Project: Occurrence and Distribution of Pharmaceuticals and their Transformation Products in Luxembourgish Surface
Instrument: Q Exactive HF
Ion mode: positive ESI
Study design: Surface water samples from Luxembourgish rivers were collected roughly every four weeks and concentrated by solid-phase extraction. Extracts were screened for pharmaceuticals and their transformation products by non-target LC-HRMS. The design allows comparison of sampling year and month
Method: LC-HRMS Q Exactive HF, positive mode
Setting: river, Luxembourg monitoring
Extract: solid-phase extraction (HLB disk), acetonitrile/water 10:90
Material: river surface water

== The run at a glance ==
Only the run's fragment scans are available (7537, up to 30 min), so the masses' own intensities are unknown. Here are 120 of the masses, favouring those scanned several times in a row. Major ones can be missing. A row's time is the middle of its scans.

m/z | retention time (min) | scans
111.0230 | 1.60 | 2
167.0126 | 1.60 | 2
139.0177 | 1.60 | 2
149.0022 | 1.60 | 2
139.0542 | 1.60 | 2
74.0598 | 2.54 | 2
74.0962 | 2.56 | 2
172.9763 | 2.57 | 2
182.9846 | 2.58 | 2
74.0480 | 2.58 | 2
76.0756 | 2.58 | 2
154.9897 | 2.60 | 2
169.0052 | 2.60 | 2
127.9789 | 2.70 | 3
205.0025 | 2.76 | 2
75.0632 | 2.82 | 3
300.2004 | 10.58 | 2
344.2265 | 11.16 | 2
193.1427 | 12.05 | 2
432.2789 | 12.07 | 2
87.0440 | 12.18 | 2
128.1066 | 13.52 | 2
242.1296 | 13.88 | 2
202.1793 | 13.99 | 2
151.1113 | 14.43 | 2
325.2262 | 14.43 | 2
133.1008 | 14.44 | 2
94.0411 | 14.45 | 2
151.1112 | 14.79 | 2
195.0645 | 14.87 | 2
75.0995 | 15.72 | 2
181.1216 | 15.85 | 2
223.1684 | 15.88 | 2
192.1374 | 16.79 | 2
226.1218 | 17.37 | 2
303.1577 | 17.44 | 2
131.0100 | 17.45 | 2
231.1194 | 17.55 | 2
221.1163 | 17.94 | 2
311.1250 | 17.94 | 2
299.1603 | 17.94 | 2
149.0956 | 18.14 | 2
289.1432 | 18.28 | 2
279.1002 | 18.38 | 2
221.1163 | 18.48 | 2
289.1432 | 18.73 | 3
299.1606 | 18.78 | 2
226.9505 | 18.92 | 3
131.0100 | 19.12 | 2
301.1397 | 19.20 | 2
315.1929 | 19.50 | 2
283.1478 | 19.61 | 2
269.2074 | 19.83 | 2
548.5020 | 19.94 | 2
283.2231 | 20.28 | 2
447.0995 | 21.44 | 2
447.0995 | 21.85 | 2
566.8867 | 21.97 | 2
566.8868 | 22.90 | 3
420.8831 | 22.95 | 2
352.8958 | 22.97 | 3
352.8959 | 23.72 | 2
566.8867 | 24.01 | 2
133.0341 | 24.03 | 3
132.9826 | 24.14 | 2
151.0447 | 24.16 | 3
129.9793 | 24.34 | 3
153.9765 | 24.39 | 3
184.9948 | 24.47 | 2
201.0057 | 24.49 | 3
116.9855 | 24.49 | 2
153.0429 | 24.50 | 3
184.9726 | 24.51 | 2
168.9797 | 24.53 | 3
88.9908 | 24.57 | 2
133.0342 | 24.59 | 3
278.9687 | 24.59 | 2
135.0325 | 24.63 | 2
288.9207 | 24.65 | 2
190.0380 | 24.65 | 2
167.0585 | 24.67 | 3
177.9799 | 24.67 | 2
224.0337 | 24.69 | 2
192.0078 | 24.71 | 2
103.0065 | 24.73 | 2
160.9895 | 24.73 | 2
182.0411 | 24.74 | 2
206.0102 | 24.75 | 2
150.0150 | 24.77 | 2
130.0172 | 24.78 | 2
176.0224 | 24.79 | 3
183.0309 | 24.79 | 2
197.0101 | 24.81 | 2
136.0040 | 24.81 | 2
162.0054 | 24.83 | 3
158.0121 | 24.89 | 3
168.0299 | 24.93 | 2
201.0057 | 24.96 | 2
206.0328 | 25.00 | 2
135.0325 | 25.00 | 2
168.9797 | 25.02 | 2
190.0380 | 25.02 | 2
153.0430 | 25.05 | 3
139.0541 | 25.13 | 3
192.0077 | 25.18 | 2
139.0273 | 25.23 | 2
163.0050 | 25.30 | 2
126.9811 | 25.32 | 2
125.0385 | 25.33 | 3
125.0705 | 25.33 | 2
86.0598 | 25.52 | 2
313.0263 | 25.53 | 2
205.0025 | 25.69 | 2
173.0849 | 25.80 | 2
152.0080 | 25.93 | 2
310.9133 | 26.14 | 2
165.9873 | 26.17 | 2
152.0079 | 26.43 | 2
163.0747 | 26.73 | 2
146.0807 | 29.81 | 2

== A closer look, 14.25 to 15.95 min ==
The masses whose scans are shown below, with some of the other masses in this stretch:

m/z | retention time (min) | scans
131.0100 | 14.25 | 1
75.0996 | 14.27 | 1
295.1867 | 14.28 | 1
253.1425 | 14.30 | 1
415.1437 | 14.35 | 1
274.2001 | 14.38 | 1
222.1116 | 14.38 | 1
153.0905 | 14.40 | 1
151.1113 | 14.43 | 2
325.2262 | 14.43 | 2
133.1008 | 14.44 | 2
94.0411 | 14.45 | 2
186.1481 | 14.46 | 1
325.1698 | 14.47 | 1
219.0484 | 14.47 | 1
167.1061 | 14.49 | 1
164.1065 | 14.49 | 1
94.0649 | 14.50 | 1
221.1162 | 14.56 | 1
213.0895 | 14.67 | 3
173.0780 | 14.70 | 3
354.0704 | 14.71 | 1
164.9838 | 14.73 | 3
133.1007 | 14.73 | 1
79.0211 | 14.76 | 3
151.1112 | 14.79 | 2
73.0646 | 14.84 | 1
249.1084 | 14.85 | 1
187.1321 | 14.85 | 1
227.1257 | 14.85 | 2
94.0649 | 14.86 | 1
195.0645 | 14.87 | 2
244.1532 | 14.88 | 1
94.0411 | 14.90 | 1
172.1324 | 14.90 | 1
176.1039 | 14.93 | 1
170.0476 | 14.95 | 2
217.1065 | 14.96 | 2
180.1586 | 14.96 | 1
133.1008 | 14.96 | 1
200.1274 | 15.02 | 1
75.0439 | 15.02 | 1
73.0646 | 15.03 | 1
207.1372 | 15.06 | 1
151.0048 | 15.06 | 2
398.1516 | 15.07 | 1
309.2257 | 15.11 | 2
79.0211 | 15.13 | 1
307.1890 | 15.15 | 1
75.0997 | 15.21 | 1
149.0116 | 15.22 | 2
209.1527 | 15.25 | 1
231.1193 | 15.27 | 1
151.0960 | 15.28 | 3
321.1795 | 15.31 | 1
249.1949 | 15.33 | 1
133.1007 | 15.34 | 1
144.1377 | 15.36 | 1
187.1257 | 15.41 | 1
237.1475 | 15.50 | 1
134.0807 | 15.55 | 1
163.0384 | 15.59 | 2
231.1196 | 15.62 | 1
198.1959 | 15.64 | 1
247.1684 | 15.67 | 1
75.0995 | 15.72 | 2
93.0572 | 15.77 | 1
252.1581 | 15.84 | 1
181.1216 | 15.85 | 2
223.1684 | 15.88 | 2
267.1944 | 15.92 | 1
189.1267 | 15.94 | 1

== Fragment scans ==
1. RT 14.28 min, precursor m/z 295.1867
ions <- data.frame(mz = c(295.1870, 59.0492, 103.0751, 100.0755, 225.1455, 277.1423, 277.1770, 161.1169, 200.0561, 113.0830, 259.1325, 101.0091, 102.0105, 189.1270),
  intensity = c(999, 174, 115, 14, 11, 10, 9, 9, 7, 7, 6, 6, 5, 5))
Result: Low-mass fragments fit 161.1169 C8H17O3+, 103.0751 C5H11O2+, 100.0755 C5H10NO+, 59.0492 C3H7O+.

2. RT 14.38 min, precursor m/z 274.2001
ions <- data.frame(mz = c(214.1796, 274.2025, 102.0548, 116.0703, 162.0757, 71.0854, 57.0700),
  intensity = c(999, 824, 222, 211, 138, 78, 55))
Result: Mass differences fit C2H4O2 to 214.1796. Candidate ion formulas, none certain: C14H28NO4+, score 0.69. Assuming C14H28NO4+: fragment formulas: 214.1796 C12H24NO2+, 162.0757 C6H12NO4+, 116.0703 C5H10NO2+, 102.0548 C4H8NO2+, 71.0854 C5H11+, 57.0700 C4H9+. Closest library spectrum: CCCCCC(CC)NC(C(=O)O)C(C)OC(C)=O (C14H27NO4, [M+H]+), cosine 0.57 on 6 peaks; too weak to name it. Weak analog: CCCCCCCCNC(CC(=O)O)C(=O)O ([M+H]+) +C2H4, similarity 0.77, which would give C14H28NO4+.

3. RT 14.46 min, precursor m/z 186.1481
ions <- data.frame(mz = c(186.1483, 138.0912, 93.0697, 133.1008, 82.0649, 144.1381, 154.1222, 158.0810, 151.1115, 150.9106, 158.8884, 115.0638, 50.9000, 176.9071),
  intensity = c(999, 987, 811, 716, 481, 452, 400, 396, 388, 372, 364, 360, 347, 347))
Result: Composition C10H20NO2+; not identified further.
Peak formulas, by exact mass: m/z 186.1483 C10H20NO2+ (precursor); m/z 154.1222 C9H16NO+ (CH4O lost); m/z 151.1115 C10H15O+ (H2O + NH3 lost); m/z 144.1381 C8H18NO+ (C2H2O lost); m/z 138.0912 C8H12NO+; m/z 133.1008 C10H13+ (2 H2O + NH3 lost); m/z 93.0697 C7H9+; m/z 82.0649 C5H8N+

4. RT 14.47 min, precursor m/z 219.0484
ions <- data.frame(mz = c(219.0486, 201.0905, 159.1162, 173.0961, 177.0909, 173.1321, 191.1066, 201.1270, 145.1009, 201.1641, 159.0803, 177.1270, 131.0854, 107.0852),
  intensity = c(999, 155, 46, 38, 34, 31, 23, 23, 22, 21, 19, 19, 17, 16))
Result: Low-mass fragments fit 131.0854 C10H11+.

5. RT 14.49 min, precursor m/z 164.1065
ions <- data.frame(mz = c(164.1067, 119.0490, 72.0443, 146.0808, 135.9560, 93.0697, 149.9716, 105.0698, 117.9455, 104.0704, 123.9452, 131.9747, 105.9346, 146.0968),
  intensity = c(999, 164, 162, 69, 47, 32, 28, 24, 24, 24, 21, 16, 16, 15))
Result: C10H14NO+; most likely C10H13NO as [M+H]+. No structure assigned.
Peak formulas, by exact mass: m/z 164.1067 C10H14NO+ (precursor); m/z 146.0968 C10H12N+ (H2O lost); m/z 119.0490 C8H7O+ (C2H7N lost); m/z 105.0698 C8H9+ (C2H5NO lost); m/z 93.0697 C7H9+ (C3H5NO lost); m/z 72.0443 C3H6NO+ (C7H8 lost)

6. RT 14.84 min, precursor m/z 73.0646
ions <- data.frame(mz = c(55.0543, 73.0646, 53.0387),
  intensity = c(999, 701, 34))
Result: C4H9O+; most likely C4H8O as [M+H]+. No structure assigned. Class: Organooxygen compounds.
Ranked candidates for C4H8O [M+H]+: Butanone, CCC(C)=O 47%; 2-methylpropanal, CC(C)C=O 11%; something else 42%
Peak formulas, by exact mass: m/z 73.0646 C4H9O+ (precursor); m/z 55.0543 C4H7+ (H2O lost)

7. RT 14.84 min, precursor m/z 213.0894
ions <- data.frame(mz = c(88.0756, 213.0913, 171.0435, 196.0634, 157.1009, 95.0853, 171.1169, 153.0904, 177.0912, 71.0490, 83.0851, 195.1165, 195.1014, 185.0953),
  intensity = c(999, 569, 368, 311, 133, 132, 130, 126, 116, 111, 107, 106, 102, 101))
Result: Mass differences fit NH3 to 196.0634, CO to 185.0953, C3H6 to 171.0435. Candidate ion formulas, none certain: C6H17N2O4S+, score 0.71. The first would be C6H16N2O4S as [M+H]+. Assuming C6H17N2O4S+: assigned ions: 196.0634 C6H14NO4S+, 171.0435 C3H11N2O4S+, 88.0756 C4H10NO+, 83.0851 C6H11+, 71.0490 C4H7O+.

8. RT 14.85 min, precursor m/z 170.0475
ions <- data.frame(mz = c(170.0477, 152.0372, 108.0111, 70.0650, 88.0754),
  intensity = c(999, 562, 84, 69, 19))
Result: Tentatively 2-(2-hydroxyethylamino)ethanesulfonic acid, O=S(=O)(O)CCNCCO (C4H11NO4S, [M+H]+). Class: Organic sulfonic acids and derivatives.
Ranked candidates for C4H11NO4S [M+H]+: 2-(2-hydroxyethylamino)ethanesulfonic acid, O=S(=O)(O)CCNCCO 58%; something else 42%
Peak formulas, by exact mass: m/z 170.0477 C4H12NO4S+ (precursor); m/z 152.0372 C4H10NO3S+ (H2O lost); m/z 108.0111 C2H6NO2S+ (C2H6O2 lost); m/z 70.0650 C4H8N+

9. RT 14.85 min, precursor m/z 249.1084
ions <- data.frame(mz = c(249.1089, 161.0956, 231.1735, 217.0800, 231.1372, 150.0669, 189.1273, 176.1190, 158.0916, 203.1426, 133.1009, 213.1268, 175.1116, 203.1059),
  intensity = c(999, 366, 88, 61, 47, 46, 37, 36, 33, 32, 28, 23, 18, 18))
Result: Ion formula probably C12H18NaO4+.
Peak formulas, by exact mass: m/z 249.1089 C12H18NaO4+ (precursor); m/z 175.1116 C12H15O+; m/z 161.0956 C11H13O+; m/z 150.0669 C9H10O2+•; m/z 133.1009 C10H13+

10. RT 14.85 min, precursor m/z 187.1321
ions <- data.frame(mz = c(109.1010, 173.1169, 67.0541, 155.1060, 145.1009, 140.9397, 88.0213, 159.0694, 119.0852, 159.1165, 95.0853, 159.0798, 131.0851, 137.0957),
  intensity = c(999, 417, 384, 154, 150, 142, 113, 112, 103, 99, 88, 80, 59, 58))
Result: C10H19O3+; most likely C10H18O3 as [M+H]+. No structure assigned.
Peak formulas, by exact mass: m/z 173.1169 C9H17O3+ (CH2 lost); m/z 155.1060 C9H15O2+ (CH4O lost); m/z 137.0957 C9H13O+; m/z 119.0852 C9H11+; m/z 109.1010 C8H13+ (C2H6O3 lost); m/z 95.0853 C7H11+ (C3H8O3 lost); m/z 67.0541 C5H7+

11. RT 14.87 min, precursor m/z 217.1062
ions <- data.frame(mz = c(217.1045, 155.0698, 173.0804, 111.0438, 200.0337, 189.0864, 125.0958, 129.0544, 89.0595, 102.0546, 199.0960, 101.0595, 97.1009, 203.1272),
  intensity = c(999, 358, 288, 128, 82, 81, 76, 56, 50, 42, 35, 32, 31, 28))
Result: Low-mass fragments fit 155.0698 C8H11O3+, 129.0544 C6H9O3+, 125.0958 C8H13O+, 111.0438 C6H7O2+, 101.0595 C5H9O2+, 97.1009 C7H13+, 89.0595 C4H9O2+.

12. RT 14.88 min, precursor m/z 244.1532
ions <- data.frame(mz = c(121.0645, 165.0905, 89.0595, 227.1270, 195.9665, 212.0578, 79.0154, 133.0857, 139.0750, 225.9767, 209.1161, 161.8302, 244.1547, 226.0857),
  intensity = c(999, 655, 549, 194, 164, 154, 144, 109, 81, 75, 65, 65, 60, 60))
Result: Tentatively 2-[2-(2-phenoxyethoxy)ethoxy]ethanol, OCCOCCOCCOc1ccccc1 (C12H18O4, [M+NH4]+). Class: Phenol ethers.
Ranked candidates for C12H18O4 [M+NH4]+: 2-[2-(2-phenoxyethoxy)ethoxy]ethanol, OCCOCCOCCOc1ccccc1 63%; something else 37%
Peak formulas, by exact mass: m/z 244.1547 C12H22NO4+ (precursor); m/z 227.1270 C12H19O4+ (NH3 lost); m/z 209.1161 C12H17O3+ (H2O + NH3 lost); m/z 165.0905 C10H13O2+; m/z 139.0750 C8H11O2+; m/z 133.0857 C6H13O3+; m/z 121.0645 C8H9O+; m/z 89.0595 C4H9O2+

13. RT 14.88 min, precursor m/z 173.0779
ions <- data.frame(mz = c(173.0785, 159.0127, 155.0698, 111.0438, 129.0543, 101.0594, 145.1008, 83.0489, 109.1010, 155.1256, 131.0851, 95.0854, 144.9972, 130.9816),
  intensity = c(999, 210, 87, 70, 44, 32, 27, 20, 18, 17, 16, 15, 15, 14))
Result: Ion formula probably C6H14NaO4+. The call may need more than this one scan.

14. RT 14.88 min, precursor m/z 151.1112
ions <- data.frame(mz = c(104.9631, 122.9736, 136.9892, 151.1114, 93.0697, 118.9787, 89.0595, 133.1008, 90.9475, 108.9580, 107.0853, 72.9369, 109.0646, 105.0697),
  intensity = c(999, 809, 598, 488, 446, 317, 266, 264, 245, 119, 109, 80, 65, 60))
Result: Ion formula probably C10H15O+. Much of the strong signal is not assigned to this ion.

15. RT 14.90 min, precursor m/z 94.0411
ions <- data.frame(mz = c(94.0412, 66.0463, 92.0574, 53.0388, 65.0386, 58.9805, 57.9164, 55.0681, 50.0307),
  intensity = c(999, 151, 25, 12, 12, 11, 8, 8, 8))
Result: Mass differences fit CO to 66.0463. Low-mass fragments fit 65.0386 C5H5+, 53.0388 C4H5+.

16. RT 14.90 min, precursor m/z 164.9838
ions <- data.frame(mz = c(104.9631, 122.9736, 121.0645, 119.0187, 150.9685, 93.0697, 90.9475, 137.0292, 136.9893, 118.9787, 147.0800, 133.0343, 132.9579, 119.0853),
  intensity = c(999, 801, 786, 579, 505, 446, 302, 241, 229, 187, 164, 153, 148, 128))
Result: Probably not a sample metabolite as such: iron adduct ion, FeC3H9O4+.

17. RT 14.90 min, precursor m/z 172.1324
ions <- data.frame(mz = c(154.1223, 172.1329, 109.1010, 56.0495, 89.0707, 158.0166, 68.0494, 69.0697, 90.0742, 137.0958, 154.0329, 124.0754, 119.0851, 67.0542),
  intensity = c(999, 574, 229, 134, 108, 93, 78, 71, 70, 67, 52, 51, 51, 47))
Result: C9H18NO2+; most likely C9H17NO2 as [M+H]+. No structure assigned.
Peak formulas, by exact mass: m/z 172.1329 C9H18NO2+ (precursor); m/z 154.1223 C9H16NO+ (H2O lost); m/z 137.0958 C9H13O+ (H2O + NH3 lost); m/z 124.0754 C7H10NO+; m/z 119.0851 C9H11+ (2 H2O + NH3 lost); m/z 109.1010 C8H13+ (CH5NO2 lost); m/z 69.0697 C5H9+; m/z 68.0494 C4H6N+; m/z 67.0542 C5H7+; m/z 56.0495 C3H6N+

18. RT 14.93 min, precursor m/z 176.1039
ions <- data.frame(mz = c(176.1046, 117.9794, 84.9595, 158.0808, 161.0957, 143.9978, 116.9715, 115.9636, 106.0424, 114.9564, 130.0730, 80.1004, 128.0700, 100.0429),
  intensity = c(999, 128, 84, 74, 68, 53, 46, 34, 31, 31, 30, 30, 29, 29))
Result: Ion formula probably C9H15NNaO+. This ion alone may not settle the call.

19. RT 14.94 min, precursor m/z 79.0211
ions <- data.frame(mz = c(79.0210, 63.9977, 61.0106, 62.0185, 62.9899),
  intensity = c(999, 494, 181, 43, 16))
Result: [M+H]+ of C2H6OS: Dimethyl sulfoxide, C[S+](C)[O-].
Ranked candidates for C2H6OS [M+H]+: Dimethyl sulfoxide, C[S+](C)[O-] 90%; something else 10%
Peak formulas, by exact mass: m/z 79.0210 C2H7OS+ (precursor); m/z 61.0106 C2H5S+ (H2O lost)

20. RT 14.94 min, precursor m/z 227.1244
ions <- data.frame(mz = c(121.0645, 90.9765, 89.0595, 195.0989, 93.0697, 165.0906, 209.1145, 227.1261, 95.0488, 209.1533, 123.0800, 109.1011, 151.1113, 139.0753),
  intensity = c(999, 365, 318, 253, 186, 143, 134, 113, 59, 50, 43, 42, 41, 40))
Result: Ion formula probably C10H20NaO4+. The call may need more than this one scan.
Peak formulas, by exact mass: m/z 227.1261 C10H20NaO4+ (precursor); m/z 209.1145 C10H18NaO3+ (H2O lost); m/z 195.0989 C9H16NaO3+ (CH4O lost); m/z 151.1113 C10H15O+; m/z 123.0800 C8H11O+; m/z 121.0645 C8H9O+; m/z 109.1011 C8H13+; m/z 95.0488 C6H7O+; m/z 93.0697 C7H9+; m/z 89.0595 C4H9O2+

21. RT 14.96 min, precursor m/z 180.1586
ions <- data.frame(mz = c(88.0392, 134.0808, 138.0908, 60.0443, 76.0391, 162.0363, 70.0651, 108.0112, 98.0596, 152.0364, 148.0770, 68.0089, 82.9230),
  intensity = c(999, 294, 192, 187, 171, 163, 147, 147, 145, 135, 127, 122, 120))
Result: Not annotated.

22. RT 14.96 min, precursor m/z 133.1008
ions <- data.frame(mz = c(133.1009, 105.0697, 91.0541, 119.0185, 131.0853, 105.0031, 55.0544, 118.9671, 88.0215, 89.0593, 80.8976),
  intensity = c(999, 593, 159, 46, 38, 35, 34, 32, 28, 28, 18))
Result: Composition C10H13+; not identified further. Class: Benzene and substituted derivatives. A better scan would help confirm this.
Peak formulas, by exact mass: m/z 133.1009 C10H13+ (precursor); m/z 105.0697 C8H9+ (C2H4 lost); m/z 91.0541 C7H7+ (C3H6 lost); m/z 55.0544 C4H7+ (C6H6 lost)

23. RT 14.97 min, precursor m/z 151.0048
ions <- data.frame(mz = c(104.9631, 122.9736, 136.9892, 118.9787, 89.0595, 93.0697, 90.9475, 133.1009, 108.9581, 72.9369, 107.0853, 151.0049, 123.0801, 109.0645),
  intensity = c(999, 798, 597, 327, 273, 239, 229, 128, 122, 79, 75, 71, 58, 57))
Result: Reads as inorganic or metal-containing ion.

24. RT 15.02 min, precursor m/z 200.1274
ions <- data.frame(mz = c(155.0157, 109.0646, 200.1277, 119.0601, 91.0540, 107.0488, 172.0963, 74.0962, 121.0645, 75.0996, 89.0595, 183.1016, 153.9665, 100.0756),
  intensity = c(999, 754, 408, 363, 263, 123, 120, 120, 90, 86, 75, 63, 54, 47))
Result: Ion formula probably C10H18NO3+.
Peak formulas, by exact mass: m/z 200.1277 C10H18NO3+ (precursor); m/z 183.1016 C10H15O3+ (NH3 lost); m/z 172.0963 C8H14NO3+ (C2H4 lost); m/z 109.0646 C7H9O+ (C3H9NO2 lost); m/z 107.0488 C7H7O+; m/z 91.0540 C7H7+; m/z 89.0595 C4H9O2+

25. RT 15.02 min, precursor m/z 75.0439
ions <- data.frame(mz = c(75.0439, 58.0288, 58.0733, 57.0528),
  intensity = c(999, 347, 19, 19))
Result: C3H7O2+; most likely C3H6O2 as [M+H]+. No structure assigned.

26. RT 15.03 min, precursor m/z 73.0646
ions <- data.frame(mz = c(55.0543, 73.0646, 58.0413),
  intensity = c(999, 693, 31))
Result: C4H9O+; most likely C4H8O as [M+H]+. No structure assigned. Class: Organooxygen compounds.
Ranked candidates for C4H8O [M+H]+: Butanone, CCC(C)=O 47%; 2-methylpropanal, CC(C)C=O 11%; something else 42%
Peak formulas, by exact mass: m/z 73.0646 C4H9O+ (precursor); m/z 55.0543 C4H7+ (H2O lost)

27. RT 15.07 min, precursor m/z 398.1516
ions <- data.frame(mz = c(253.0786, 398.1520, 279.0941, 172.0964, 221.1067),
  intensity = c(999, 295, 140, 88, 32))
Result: Likely O=C(O)COCCN1CCN(C2=Nc3ccccc3Sc3ccccc32)CC1 (C21H23N3O3S, [M+H]+). Class: Benzothiazepines.
Ranked candidates for C21H23N3O3S [M+H]+: O=C(O)COCCN1CCN(C2=Nc3ccccc3Sc3ccccc32)CC1 74%; something else 26%
Peak formulas, by exact mass: m/z 398.1520 C21H24N3O3S+ (precursor); m/z 279.0941 C17H15N2S+; m/z 253.0786 C15H13N2S+; m/z 172.0964 C8H14NO3+

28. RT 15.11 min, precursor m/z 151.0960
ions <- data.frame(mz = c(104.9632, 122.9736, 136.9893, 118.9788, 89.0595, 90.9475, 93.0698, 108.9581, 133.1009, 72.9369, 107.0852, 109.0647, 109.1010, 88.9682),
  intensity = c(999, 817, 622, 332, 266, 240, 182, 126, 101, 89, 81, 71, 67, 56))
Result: C6H15O4+; most likely C6H14O4 as [M+H]+. No structure assigned. Much of the strong signal is not assigned to this ion.

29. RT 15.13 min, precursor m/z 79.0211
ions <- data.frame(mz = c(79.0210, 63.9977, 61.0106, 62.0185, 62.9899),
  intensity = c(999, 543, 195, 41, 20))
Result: [M+H]+ of C2H6OS: Dimethyl sulfoxide, C[S+](C)[O-].
Ranked candidates for C2H6OS [M+H]+: Dimethyl sulfoxide, C[S+](C)[O-] 90%; something else 10%
Peak formulas, by exact mass: m/z 79.0210 C2H7OS+ (precursor); m/z 61.0106 C2H5S+ (H2O lost)

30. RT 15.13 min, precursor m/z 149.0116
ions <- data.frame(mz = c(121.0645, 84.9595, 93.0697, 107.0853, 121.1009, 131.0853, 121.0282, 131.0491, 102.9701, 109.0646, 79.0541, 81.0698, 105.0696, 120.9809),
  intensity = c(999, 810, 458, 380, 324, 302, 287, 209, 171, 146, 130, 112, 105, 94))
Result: Mass differences fit C2H6O to 102.9701.

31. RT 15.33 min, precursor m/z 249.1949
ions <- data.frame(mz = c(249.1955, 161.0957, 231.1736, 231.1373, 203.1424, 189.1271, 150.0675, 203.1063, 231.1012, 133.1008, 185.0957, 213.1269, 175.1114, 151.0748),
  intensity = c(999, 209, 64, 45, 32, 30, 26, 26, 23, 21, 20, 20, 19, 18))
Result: Low-mass fragments fit 133.1008 C10H13+.

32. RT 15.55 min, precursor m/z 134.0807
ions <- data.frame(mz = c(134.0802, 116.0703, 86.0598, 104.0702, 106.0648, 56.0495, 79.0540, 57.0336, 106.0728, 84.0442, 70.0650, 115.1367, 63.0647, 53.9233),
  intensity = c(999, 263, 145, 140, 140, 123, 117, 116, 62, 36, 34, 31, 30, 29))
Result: Mass differences fit H2O to 116.0703, CH2O to 104.0702, CH2O2 + H2O to 70.0650. Candidate ion formulas, none certain: C5H12NO3+, score 0.91. The first would be C5H11NO3 as [M+H]+. Assuming C5H12NO3+: fragments: 116.0703 C5H10NO2+, 104.0702 C4H10NO2+, 86.0598 C4H8NO+, 84.0442 C4H6NO+, 70.0650 C4H8N+, 57.0336 C3H5O+, 56.0495 C3H6N+.

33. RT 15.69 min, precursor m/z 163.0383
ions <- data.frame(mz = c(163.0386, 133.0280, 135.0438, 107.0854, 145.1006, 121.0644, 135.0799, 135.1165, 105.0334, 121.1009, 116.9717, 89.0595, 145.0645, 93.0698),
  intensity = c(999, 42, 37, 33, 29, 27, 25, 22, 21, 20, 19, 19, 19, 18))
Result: Composition C9H7O3+; not identified further.

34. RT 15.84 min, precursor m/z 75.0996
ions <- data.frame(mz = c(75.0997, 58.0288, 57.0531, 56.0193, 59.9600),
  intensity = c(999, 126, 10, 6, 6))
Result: Ion formula probably C4H12N+. The selected precursor is its M+1 isotope peak.

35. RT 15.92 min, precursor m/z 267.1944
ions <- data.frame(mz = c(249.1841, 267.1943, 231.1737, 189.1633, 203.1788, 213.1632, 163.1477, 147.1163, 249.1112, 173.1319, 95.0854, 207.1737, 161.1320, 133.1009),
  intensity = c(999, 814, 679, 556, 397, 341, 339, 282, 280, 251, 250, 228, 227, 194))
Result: C16H27O3+; most likely C16H26O3 as [M+H]+. No structure assigned.
Peak formulas, by exact mass: m/z 267.1943 C16H27O3+ (precursor); m/z 249.1841 C16H25O2+ (H2O lost); m/z 231.1737 C16H23O+ (2 H2O lost); m/z 213.1632 C16H21+ (3 H2O lost); m/z 207.1737 C14H23O+ (C2H4O2 lost); m/z 203.1788 C15H23+ (CH2O2 + H2O lost); m/z 189.1633 C14H21+ (C2H6O3 lost); m/z 173.1319 C13H17+; m/z 163.1477 C12H19+; m/z 161.1320 C12H17+; m/z 147.1163 C11H15+; m/z 133.1009 C10H13+; m/z 95.0854 C7H11+

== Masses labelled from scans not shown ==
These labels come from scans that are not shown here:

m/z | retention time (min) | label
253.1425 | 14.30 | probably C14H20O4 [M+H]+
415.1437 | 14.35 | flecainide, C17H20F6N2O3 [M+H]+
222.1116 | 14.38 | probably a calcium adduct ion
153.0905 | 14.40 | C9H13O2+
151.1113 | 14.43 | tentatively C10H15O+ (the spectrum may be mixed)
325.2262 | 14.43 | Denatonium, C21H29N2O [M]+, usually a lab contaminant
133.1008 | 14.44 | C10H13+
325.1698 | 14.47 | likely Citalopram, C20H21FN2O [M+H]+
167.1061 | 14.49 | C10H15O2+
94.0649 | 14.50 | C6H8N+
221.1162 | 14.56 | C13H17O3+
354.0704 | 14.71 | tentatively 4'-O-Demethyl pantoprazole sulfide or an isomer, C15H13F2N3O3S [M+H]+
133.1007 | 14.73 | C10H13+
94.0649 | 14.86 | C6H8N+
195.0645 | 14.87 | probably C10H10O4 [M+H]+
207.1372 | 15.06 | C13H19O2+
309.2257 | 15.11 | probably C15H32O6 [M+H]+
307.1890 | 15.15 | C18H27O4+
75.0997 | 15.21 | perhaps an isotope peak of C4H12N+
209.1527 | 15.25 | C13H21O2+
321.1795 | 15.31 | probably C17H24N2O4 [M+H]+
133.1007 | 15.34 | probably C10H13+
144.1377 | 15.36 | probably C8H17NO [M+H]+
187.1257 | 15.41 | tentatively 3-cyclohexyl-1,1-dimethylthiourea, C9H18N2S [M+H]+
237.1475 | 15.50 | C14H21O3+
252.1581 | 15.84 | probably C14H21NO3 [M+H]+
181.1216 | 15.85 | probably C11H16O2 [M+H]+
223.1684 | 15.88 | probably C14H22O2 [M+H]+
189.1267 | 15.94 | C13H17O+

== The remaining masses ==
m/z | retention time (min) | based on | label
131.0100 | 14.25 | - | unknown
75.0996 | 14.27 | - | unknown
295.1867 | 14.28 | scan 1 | unknown
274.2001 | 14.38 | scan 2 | unknown
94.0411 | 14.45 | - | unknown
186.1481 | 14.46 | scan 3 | C10H20NO2+
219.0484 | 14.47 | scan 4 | unknown
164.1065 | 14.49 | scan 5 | probably C10H13NO [M+H]+
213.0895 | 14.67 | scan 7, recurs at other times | unknown (perhaps background, or a peak's tail)
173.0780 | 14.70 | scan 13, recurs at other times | tentatively C6H14NaO4+ (perhaps background, or a peak's tail)
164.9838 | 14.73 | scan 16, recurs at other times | probably an iron adduct ion (perhaps background, or a peak's tail)
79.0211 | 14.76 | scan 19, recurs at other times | Dimethyl sulfoxide, C2H6OS [M+H]+, usually a lab contaminant (perhaps background, or a peak's tail)
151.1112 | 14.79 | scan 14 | tentatively C10H15O+ (the spectrum may be mixed)
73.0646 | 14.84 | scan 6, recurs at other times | probably C4H8O [M+H]+ (perhaps background, or a peak's tail)
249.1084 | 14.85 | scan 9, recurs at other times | tentatively C12H18NaO4+ (perhaps background, or a peak's tail)
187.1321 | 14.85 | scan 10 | probably C10H18O3 [M+H]+
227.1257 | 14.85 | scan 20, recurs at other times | tentatively C10H20NaO4+ (perhaps background, or a peak's tail)
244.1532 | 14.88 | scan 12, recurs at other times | tentatively 2-[2-(2-phenoxyethoxy)ethoxy]ethanol, C12H18O4 [M+NH4]+, usually a lab contaminant (perhaps background, or a peak's tail)
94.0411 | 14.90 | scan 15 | unknown
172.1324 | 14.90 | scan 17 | probably C9H17NO2 [M+H]+
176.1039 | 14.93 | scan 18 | tentatively C9H15NNaO+
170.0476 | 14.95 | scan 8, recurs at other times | tentatively 2-(2-hydroxyethylamino)ethanesulfonic acid, C4H11NO4S [M+H]+ (perhaps background, or a peak's tail)
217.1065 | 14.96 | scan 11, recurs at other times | unknown (perhaps background, or a peak's tail)
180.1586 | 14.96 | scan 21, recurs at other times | unknown (perhaps background, or a peak's tail)
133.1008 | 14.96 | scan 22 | probably C10H13+
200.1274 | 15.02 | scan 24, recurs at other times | tentatively C10H18NO3+ (perhaps background, or a peak's tail)
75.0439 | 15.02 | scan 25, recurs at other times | probably C3H6O2 [M+H]+ (perhaps background, or a peak's tail)
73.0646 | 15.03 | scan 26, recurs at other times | probably C4H8O [M+H]+ (perhaps background, or a peak's tail)
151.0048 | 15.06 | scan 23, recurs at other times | probably an inorganic or metal-containing ion (perhaps background, or a peak's tail)
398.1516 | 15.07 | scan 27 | likely O=C(O)COCCN1CCN(C2=Nc3ccccc3Sc3ccccc32)CC1, C21H23N3O3S [M+H]+
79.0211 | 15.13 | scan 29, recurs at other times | Dimethyl sulfoxide, C2H6OS [M+H]+, usually a lab contaminant (perhaps background, or a peak's tail)
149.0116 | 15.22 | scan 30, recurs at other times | unknown (perhaps background, or a peak's tail)
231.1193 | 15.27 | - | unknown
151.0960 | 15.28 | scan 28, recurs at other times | probably C6H14O4 [M+H]+ (the spectrum may be mixed) (perhaps background, or a peak's tail)
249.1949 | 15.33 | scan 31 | unknown
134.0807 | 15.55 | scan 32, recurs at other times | unknown (perhaps background, or a peak's tail)
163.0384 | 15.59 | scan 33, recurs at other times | probably C9H7O3+ (perhaps background, or a peak's tail)
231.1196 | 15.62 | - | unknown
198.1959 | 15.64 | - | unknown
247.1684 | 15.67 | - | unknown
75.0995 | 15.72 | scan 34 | perhaps an isotope peak of C4H12N+
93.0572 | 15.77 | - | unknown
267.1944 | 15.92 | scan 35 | probably C16H26O3 [M+H]+